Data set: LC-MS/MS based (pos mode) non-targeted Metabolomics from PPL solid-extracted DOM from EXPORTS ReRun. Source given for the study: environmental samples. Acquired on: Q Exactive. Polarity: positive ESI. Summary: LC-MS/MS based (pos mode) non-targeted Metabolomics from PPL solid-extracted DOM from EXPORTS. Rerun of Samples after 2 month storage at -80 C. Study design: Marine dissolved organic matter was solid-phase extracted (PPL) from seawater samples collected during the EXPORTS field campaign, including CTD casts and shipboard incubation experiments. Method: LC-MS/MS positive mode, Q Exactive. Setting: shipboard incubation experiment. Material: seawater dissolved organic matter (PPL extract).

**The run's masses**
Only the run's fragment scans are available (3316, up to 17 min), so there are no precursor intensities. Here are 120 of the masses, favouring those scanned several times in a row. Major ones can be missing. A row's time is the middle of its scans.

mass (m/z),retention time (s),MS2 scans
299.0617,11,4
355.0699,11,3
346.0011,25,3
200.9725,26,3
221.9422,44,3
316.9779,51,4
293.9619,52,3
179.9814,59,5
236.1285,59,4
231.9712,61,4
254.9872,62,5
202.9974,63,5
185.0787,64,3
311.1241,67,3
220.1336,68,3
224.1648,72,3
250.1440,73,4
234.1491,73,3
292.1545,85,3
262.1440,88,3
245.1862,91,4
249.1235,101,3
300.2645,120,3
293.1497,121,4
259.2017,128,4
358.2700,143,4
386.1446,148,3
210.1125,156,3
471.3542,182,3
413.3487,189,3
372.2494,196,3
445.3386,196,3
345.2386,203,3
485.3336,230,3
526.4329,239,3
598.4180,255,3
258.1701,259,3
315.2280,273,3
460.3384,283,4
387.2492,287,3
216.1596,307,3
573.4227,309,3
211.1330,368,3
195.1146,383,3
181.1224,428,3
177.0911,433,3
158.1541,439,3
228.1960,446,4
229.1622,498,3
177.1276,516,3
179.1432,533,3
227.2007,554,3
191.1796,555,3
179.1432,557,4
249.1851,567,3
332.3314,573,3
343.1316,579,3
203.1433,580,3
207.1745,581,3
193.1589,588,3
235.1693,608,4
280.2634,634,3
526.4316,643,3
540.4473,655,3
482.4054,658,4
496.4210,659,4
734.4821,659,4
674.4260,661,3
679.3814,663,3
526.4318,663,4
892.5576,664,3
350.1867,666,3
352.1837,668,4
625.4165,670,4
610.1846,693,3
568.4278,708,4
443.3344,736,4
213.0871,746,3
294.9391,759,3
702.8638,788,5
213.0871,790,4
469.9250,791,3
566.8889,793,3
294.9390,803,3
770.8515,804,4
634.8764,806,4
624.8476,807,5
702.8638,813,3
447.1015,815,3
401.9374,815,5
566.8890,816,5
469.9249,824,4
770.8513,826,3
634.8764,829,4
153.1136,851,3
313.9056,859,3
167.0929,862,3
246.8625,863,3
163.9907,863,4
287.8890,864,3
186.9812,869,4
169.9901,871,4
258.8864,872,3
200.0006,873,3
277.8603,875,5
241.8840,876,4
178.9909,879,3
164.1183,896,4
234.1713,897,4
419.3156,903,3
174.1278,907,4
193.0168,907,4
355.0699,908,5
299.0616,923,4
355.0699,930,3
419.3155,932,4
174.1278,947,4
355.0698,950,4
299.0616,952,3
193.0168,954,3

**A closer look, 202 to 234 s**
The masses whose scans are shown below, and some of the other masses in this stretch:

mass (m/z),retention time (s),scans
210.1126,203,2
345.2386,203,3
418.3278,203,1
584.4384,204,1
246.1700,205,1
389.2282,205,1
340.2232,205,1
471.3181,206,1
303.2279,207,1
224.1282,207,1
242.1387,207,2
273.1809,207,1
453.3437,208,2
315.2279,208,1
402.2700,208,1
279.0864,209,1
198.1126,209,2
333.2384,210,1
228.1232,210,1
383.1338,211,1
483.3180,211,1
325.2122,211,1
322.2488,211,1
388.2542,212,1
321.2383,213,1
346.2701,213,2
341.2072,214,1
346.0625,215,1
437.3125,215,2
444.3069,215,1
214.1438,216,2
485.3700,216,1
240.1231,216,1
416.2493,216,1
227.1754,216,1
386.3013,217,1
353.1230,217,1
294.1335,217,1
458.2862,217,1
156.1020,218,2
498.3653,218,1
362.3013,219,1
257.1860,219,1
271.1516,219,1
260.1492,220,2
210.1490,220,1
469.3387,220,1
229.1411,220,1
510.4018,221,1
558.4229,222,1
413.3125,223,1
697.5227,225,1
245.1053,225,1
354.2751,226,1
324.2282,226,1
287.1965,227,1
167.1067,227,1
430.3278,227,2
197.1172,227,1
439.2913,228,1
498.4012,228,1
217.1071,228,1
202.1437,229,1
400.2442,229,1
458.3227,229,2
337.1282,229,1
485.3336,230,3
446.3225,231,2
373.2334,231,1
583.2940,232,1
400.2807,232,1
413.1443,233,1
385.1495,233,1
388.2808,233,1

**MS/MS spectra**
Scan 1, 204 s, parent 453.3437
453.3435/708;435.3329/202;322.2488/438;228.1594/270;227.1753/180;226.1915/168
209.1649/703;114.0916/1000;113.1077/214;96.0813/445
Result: Ion formula C24H45N4O4+; adduct and structure open. Likely class: Lactams.
Fragment ions: 453.3435 C24H45N4O4+ precursor; 228.1594 C12H22NO3+; 227.1753 C12H23N2O2+; 226.1915 C12H24N3O+; 209.1649 C12H21N2O+; 114.0916 C6H12NO+; 113.1077 C6H13N2+; 96.0813 C6H10N+

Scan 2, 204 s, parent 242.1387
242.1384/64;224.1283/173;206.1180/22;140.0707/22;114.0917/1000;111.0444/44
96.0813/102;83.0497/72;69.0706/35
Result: Ion formula C12H20NO4+; adduct and structure open.
Fragment ions: 242.1384 C12H20NO4+ precursor; 224.1283 C12H18NO3+ (H2O lost); 114.0917 C6H12NO+; 111.0444 C6H7O2+; 96.0813 C6H10N+; 83.0497 C5H7O+
Chance of each structure: 6-(5-carboxypentylamino)-6-oxohexanoic acid, O=C(O)CCCCCNC(=O)CCCCC(=O)O as [M+H-H2O]+ (22%); 6-(2,7-dioxoazepan-1-yl)hexanoic acid, O=C(O)CCCCCN1C(=O)CCCCC1=O as [M+H]+ (5%); not listed (73%)

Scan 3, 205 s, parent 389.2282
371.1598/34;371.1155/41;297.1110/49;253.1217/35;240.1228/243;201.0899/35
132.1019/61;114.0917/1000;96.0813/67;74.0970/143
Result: Ion C18H33N2O7+, likely [M+H]+ of C18H32N2O7; structure open. A better scan would help confirm this.
Fragment ions: 132.1019 C6H14NO2+; 114.0917 C6H12NO+; 96.0813 C6H10N+; 74.0970 C4H12N+

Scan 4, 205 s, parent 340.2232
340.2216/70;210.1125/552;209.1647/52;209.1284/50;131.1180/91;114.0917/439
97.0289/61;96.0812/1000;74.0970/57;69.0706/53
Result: Ion formula C17H30N3O4+; adduct and structure open.
Fragment ions: 340.2216 C17H30N3O4+ precursor; 210.1125 C11H16NO3+; 209.1647 C12H21N2O+; 209.1284 C11H17N2O2+; 131.1180 C6H15N2O+; 114.0917 C6H12NO+; 97.0289 C5H5O2+; 96.0812 C6H10N+; 74.0970 C4H12N+; 69.0706 C5H9+

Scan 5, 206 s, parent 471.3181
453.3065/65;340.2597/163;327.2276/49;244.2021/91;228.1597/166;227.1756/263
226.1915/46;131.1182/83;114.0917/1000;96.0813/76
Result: Ion C23H43N4O6+, likely [M+H]+ of C23H42N4O6; structure open. Likely class: Fatty Acyls.
Fragment ions: 340.2597 C18H34N3O3+; 244.2021 C12H26N3O2+; 228.1597 C12H22NO3+; 227.1756 C12H23N2O2+; 226.1915 C12H24N3O+; 131.1182 C6H15N2O+; 114.0917 C6H12NO+; 96.0813 C6H10N+
Chance of each structure for C23H42N4O6 [M+H]+: NC(=O)CCCCCNC(=O)CCCCCNC(=O)CCCCCNC(=O)CCCC(=O)O (in silico) (10%); not listed (90%)

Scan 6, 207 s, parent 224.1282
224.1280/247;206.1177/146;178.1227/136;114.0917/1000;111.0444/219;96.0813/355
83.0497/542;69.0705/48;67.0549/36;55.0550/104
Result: Ion formula C12H18NO3+; adduct and structure open.
Fragment ions: 224.1280 C12H18NO3+ precursor; 206.1177 C12H16NO2+ (H2O lost); 178.1227 C11H16NO+ (CH2O2 lost); 114.0917 C6H12NO+; 111.0444 C6H7O2+; 96.0813 C6H10N+; 83.0497 C5H7O+; 69.0705 C5H9+; 55.0550 C4H7+

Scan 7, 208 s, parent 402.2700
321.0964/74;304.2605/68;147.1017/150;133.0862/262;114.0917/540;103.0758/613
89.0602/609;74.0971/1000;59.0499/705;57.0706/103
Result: Ion formula C17H40NO9+; adduct and structure open. Likely class: Organooxygen compounds.
Fragment ions: 147.1017 C7H15O3+; 133.0862 C6H13O3+; 103.0758 C5H11O2+; 89.0602 C4H9O2+; 59.0499 C3H7O+; 57.0706 C4H9+

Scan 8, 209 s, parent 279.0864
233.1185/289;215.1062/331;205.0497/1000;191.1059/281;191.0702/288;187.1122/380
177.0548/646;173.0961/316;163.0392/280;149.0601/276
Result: Ion formula C14H15O6+; adduct and structure open.
Fragment ions: 205.0497 C11H9O4+ (C3H6O2 lost); 191.0702 C11H11O3+ (C3H4O3 lost); 177.0548 C10H9O3+; 173.0961 C12H13O+; 163.0392 C9H7O3+; 149.0601 C9H9O2+

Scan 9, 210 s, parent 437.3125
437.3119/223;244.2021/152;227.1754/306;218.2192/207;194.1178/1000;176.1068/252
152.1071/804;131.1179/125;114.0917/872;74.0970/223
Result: Ion C23H41N4O4+, likely [M+H]+ of C23H40N4O4; structure open.
Fragment ions: 437.3119 C23H41N4O4+ precursor; 244.2021 C12H26N3O2+; 227.1754 C12H23N2O2+; 194.1178 C11H16NO2+; 176.1068 C11H14NO+; 152.1071 C9H14NO+; 131.1179 C6H15N2O+; 114.0917 C6H12NO+; 74.0970 C4H12N+

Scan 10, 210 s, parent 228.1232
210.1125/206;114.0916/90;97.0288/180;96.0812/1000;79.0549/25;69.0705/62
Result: Ion formula C11H18NO4+; adduct and structure open.
Fragment ions: 210.1125 C11H16NO3+ (H2O lost); 114.0916 C6H12NO+; 97.0288 C5H5O2+; 96.0812 C6H10N+; 69.0705 C5H9+

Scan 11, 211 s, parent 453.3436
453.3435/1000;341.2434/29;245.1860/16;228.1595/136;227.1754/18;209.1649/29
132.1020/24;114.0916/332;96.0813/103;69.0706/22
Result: Ion formula C24H45N4O4+; adduct and structure open. Another ion of the same compound would help confirm this.
Fragment ions: 453.3435 C24H45N4O4+ precursor; 245.1860 C12H25N2O3+; 228.1595 C12H22NO3+; 227.1754 C12H23N2O2+; 209.1649 C12H21N2O+; 132.1020 C6H14NO2+; 114.0916 C6H12NO+; 96.0813 C6H10N+; 69.0706 C5H9+

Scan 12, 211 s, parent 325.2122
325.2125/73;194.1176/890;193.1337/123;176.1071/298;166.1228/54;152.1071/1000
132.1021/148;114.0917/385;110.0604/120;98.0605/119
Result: Ion formula C17H29N2O4+; adduct and structure open.
Fragment ions: 325.2125 C17H29N2O4+ precursor; 194.1176 C11H16NO2+; 193.1337 C11H17N2O+; 176.1071 C11H14NO+; 166.1228 C10H16NO+; 152.1071 C9H14NO+; 132.1021 C6H14NO2+; 114.0917 C6H12NO+; 110.0604 C6H8NO+; 98.0605 C5H8NO+

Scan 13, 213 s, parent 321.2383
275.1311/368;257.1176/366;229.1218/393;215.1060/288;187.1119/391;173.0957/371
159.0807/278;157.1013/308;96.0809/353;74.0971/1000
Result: Low-mass fragments fit 96.0809 C6H10N+, 74.0971 C4H12N+.

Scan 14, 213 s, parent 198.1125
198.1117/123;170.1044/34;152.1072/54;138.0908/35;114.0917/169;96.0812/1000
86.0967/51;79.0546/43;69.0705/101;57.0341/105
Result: Ion formula C10H16NO3+; adduct and structure open.
Fragment ions: 198.1117 C10H16NO3+ precursor; 152.1072 C9H14NO+ (CH2O2 lost); 114.0917 C6H12NO+ (C4H4O2 lost); 96.0812 C6H10N+; 86.0967 C5H12N+; 79.0546 C6H7+; 69.0705 C5H9+; 57.0341 C3H5O+

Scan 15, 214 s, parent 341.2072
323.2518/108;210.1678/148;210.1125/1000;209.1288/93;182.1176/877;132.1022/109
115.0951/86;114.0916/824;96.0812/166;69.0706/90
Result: Ion C17H29N2O5+, likely [M+H]+ of C17H28N2O5; structure open.
Fragment ions: 210.1125 C11H16NO3+; 209.1288 C11H17N2O2+; 182.1176 C10H16NO2+; 132.1022 C6H14NO2+; 114.0916 C6H12NO+; 96.0812 C6H10N+; 69.0706 C5H9+

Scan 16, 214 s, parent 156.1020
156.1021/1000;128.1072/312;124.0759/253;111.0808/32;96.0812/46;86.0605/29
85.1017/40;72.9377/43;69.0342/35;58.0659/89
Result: Ion C8H14NO2+, likely [M+H]+ of C8H13NO2; structure open.
Fragment ions: 156.1021 C8H14NO2+ precursor; 128.1072 C7H14NO+ (CO lost); 124.0759 C7H10NO+ (CH4O lost); 111.0808 C7H11O+ (CH3NO lost); 96.0812 C6H10N+ (C2H4O2 lost); 86.0605 C4H8NO+ (C4H6O lost); 85.1017 C6H13+ (C2HNO2 lost); 69.0342 C4H5O+ (C4H9NO lost); 58.0659 C3H8N+ (C5H6O2 lost)

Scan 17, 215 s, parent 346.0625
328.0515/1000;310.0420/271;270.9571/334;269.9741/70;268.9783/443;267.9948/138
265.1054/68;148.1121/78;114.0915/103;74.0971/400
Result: Precursor loses 2 H2O to 310.0420. Low-mass fragments fit 114.0915 C6H12NO+, 74.0971 C4H12N+.

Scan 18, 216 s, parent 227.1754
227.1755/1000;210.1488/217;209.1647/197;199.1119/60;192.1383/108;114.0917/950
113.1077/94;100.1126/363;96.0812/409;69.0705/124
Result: Ion formula C12H23N2O2+; adduct and structure open. May be an in-source fragment.
Fragment ions: 227.1755 C12H23N2O2+ precursor; 210.1488 C12H20NO2+ (NH3 lost); 209.1647 C12H21N2O+ (H2O lost); 192.1383 C12H18NO+ (H2O + NH3 lost); 114.0917 C6H12NO+; 113.1077 C6H13N2+; 100.1126 C6H14N+; 96.0812 C6H10N+; 69.0705 C5H9+

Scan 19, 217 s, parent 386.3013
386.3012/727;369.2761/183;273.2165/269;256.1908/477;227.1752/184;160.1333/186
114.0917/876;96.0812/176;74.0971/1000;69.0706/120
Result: Ion C20H40N3O4+, likely [M+H]+ of C20H39N3O4; structure open.
Fragment ions: 386.3012 C20H40N3O4+ precursor; 369.2761 C20H37N2O4+ (NH3 lost); 256.1908 C14H26NO3+; 227.1752 C12H23N2O2+; 160.1333 C8H18NO2+; 114.0917 C6H12NO+; 96.0812 C6H10N+; 74.0971 C4H12N+; 69.0706 C5H9+

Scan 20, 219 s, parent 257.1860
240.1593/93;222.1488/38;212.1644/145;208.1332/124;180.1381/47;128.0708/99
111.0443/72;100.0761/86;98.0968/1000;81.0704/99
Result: Ion C13H25N2O3+, likely [M+H]+ of C13H24N2O3; structure open.
Fragment ions: 240.1593 C13H22NO3+ (NH3 lost); 212.1644 C12H22NO2+ (CH3NO lost); 208.1332 C12H18NO2+; 180.1381 C11H18NO+ (C2H7NO2 lost); 128.0708 C6H10NO2+; 111.0443 C6H7O2+; 100.0761 C5H10NO+; 98.0968 C6H12N+; 81.0704 C6H9+

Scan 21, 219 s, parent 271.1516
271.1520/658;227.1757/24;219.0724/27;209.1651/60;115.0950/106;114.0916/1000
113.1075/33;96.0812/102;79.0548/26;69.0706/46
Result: Low-mass fragments fit 114.0916 C6H12NO+, 96.0812 C6H10N+.

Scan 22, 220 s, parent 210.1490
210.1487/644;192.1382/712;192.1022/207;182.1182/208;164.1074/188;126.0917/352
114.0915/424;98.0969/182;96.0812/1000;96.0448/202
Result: Ion formula C12H20NO2+; adduct and structure open.
Fragment ions: 210.1487 C12H20NO2+ precursor; 192.1382 C12H18NO+ (H2O lost); 182.1182 C10H16NO2+ (C2H4 lost); 164.1074 C10H14NO+ (C2H6O lost); 126.0917 C7H12NO+ (C5H8O lost); 114.0915 C6H12NO+ (C6H8O lost); 98.0969 C6H12N+; 96.0812 C6H10N+; 96.0448 C5H6NO+

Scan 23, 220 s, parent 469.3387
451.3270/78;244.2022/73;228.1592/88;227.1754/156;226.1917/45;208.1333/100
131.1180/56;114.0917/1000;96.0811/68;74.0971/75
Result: Ion C24H45N4O5+, likely [M+H]+ of C24H44N4O5; structure open. Likely class: Fatty Acyls.
Fragment ions: 244.2022 C12H26N3O2+; 227.1754 C12H23N2O2+; 226.1917 C12H24N3O+; 208.1333 C12H18NO2+; 131.1180 C6H15N2O+; 114.0917 C6H12NO+; 96.0811 C6H10N+; 74.0971 C4H12N+
Chance of each structure for C24H44N4O5 [M+H]+: CC(=O)CCCC(=O)NCCCCCC(=O)NCCCCCC(=O)NCCCCCC(N)=O (in silico) (12%); not listed (88%)

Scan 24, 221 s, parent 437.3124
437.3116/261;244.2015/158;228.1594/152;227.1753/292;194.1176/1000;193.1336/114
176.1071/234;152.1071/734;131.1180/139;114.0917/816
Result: Ion formula probably C23H41N4O4+.
Fragment ions: 437.3116 C23H41N4O4+ precursor; 228.1594 C12H22NO3+; 227.1753 C12H23N2O2+; 194.1176 C11H16NO2+; 193.1336 C11H17N2O+; 176.1071 C11H14NO+; 152.1071 C9H14NO+; 131.1180 C6H15N2O+; 114.0917 C6H12NO+

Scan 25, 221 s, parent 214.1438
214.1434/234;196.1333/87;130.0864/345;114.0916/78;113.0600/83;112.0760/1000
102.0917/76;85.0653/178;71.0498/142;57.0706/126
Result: Ion formula C11H20NO3+; adduct and structure open.
Fragment ions: 214.1434 C11H20NO3+ precursor; 196.1333 C11H18NO2+ (H2O lost); 130.0864 C6H12NO2+ (C5H8O lost); 114.0916 C6H12NO+; 113.0600 C6H9O2+; 112.0760 C6H10NO+; 102.0917 C5H12NO+; 85.0653 C5H9O+; 71.0498 C4H7O+; 57.0706 C4H9+

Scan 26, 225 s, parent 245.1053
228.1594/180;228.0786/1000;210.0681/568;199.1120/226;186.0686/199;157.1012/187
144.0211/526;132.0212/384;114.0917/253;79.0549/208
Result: Formula candidates: C11H18ClN2O2+ 0.54; C12H18KN2O+ 0.10. If right, neutral C11H17ClN2O2, [M+H]+. Under C11H18ClN2O2+: peaks explained: 228.0786 C11H15ClNO2+, 210.0681 C11H13ClNO+, 186.0686 C9H13ClNO+, 144.0211 C6H7ClNO+, 132.0212 C5H7ClNO+, 114.0917 C6H12NO+, 79.0549 C6H7+. Precursor loses NH3 to 228.0786, H2O + NH3 to 210.0681.

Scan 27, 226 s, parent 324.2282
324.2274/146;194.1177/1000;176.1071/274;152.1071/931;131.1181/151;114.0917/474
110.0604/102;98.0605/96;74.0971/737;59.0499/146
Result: Ion C17H30N3O3+, likely [M+H]+ of C17H29N3O3; structure open.
Fragment ions: 324.2274 C17H30N3O3+ precursor; 194.1177 C11H16NO2+; 176.1071 C11H14NO+; 152.1071 C9H14NO+; 131.1181 C6H15N2O+; 114.0917 C6H12NO+; 110.0604 C6H8NO+; 98.0605 C5H8NO+; 74.0971 C4H12N+; 59.0499 C3H7O+

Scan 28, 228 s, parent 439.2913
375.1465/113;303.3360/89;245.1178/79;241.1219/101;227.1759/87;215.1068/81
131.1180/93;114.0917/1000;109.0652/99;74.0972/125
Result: Formula candidates: C22H39N4O5+ 0.10. Low-mass fragments fit 131.1180 C6H15N2O+, 114.0917 C6H12NO+, 109.0652 C7H9O+.

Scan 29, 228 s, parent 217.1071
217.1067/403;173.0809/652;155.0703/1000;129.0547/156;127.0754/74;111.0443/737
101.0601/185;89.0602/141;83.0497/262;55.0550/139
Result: Ion formula C10H17O5+; adduct and structure open.
Fragment ions: 217.1067 C10H17O5+ precursor; 173.0809 C8H13O4+ (C2H4O lost); 155.0703 C8H11O3+ (C2H6O2 lost); 129.0547 C6H9O3+ (C4H8O2 lost); 127.0754 C7H11O2+ (C3H6O3 lost); 111.0443 C6H7O2+; 101.0601 C5H9O2+; 89.0602 C4H9O2+; 83.0497 C5H7O+; 55.0550 C4H7+

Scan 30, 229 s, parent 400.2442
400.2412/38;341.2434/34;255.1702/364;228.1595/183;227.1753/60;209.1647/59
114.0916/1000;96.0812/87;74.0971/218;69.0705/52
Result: Ion formula C19H34N3O6+; adduct and structure open. Another ion of the same compound would help confirm this.
Fragment ions: 400.2412 C19H34N3O6+ precursor; 255.1702 C13H23N2O3+; 228.1595 C12H22NO3+; 227.1753 C12H23N2O2+; 209.1647 C12H21N2O+; 114.0916 C6H12NO+; 96.0812 C6H10N+; 74.0971 C4H12N+; 69.0705 C5H9+

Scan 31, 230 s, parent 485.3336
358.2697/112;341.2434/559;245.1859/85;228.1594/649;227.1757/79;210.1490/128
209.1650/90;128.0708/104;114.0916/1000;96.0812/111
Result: Ion C24H45N4O6+, likely [M+H]+ of C24H44N4O6; structure open. Likely class: Fatty Acyls.
Fragment ions: 245.1859 C12H25N2O3+; 228.1594 C12H22NO3+; 227.1757 C12H23N2O2+; 210.1490 C12H20NO2+; 209.1650 C12H21N2O+; 128.0708 C6H10NO2+; 114.0916 C6H12NO+; 96.0812 C6H10N+
Chance of each structure for C24H44N4O6 [M+H]+: NC(=O)CCCCC(=O)NCCCCCC(=O)NCCCCCC(=O)NCCCCCC(=O)O (in silico) (10%); not listed (90%)

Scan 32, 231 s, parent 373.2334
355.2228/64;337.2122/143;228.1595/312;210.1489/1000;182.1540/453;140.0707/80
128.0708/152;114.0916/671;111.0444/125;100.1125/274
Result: Ion formula C18H33N2O6+; adduct and structure open. Likely class: Carboxylic acids and derivatives.
Fragment ions: 355.2228 C18H31N2O5+ (H2O lost); 228.1595 C12H22NO3+; 210.1489 C12H20NO2+; 182.1540 C11H20NO+; 140.0707 C7H10NO2+; 128.0708 C6H10NO2+; 114.0916 C6H12NO+; 111.0444 C6H7O2+; 100.1125 C6H14N+

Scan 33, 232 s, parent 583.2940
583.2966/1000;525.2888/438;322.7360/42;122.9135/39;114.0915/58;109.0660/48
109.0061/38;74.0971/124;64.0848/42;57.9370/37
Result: Low-mass fragments fit 114.0915 C6H12NO+, 74.0971 C4H12N+.

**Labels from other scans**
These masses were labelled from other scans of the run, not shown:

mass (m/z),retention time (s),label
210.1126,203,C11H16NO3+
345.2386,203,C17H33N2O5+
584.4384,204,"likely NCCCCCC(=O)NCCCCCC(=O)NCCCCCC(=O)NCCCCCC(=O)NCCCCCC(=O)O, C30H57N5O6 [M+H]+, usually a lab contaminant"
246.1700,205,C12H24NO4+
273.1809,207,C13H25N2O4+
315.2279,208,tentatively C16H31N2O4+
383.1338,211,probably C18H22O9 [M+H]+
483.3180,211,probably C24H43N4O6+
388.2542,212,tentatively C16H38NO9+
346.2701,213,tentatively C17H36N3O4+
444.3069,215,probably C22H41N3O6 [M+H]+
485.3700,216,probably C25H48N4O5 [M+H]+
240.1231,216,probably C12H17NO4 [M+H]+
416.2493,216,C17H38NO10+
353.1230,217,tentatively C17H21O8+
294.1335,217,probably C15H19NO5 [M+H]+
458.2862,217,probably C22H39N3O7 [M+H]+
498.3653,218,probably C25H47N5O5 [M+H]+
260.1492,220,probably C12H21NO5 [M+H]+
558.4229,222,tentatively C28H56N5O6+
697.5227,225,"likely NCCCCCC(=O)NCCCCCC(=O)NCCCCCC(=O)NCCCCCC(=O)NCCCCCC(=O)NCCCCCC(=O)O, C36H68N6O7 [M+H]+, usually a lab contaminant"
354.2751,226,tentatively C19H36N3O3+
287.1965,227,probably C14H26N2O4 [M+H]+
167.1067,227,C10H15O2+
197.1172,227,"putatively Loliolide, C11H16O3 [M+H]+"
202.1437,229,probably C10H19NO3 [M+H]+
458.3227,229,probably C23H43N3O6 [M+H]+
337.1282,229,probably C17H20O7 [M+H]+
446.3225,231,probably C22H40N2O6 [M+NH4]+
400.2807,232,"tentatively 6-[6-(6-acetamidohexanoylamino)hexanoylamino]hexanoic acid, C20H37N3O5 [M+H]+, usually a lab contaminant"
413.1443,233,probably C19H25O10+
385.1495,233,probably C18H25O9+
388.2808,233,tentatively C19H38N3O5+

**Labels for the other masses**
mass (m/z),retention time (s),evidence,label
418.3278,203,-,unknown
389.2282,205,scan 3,probably C18H32N2O7 [M+H]+
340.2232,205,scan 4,C17H30N3O4+
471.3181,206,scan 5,probably C23H42N4O6 [M+H]+
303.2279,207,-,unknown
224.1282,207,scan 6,C12H18NO3+
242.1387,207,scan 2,C12H20NO4+
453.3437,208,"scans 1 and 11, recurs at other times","C24H45N4O4+ (perhaps background, or a peak's tail)"
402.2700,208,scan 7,C17H40NO9+
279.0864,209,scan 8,C14H15O6+
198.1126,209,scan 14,C10H16NO3+
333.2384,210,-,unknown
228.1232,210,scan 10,C11H18NO4+
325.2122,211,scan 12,C17H29N2O4+
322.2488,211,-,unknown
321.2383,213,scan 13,unknown
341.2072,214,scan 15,probably C17H28N2O5 [M+H]+
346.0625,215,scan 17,unknown
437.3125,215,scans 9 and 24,probably C23H40N4O4 [M+H]+
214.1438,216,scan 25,C11H20NO3+
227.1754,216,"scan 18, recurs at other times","C12H23N2O2+ (perhaps background, or a peak's tail)"
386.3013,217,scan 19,probably C20H39N3O4 [M+H]+
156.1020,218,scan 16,probably C8H13NO2 [M+H]+
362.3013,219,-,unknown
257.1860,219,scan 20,probably C13H24N2O3 [M+H]+
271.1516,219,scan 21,unknown
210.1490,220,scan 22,C12H20NO2+
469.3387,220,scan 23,probably C24H44N4O5 [M+H]+
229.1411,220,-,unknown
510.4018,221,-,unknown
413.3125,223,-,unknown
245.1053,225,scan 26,unknown
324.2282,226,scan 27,probably C17H29N3O3 [M+H]+
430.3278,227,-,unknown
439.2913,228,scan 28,unknown
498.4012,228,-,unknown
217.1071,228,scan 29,C10H17O5+
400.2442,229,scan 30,probably C19H34N3O6+
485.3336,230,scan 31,probably C24H44N4O6 [M+H]+
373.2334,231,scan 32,C18H33N2O6+
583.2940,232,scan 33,unknown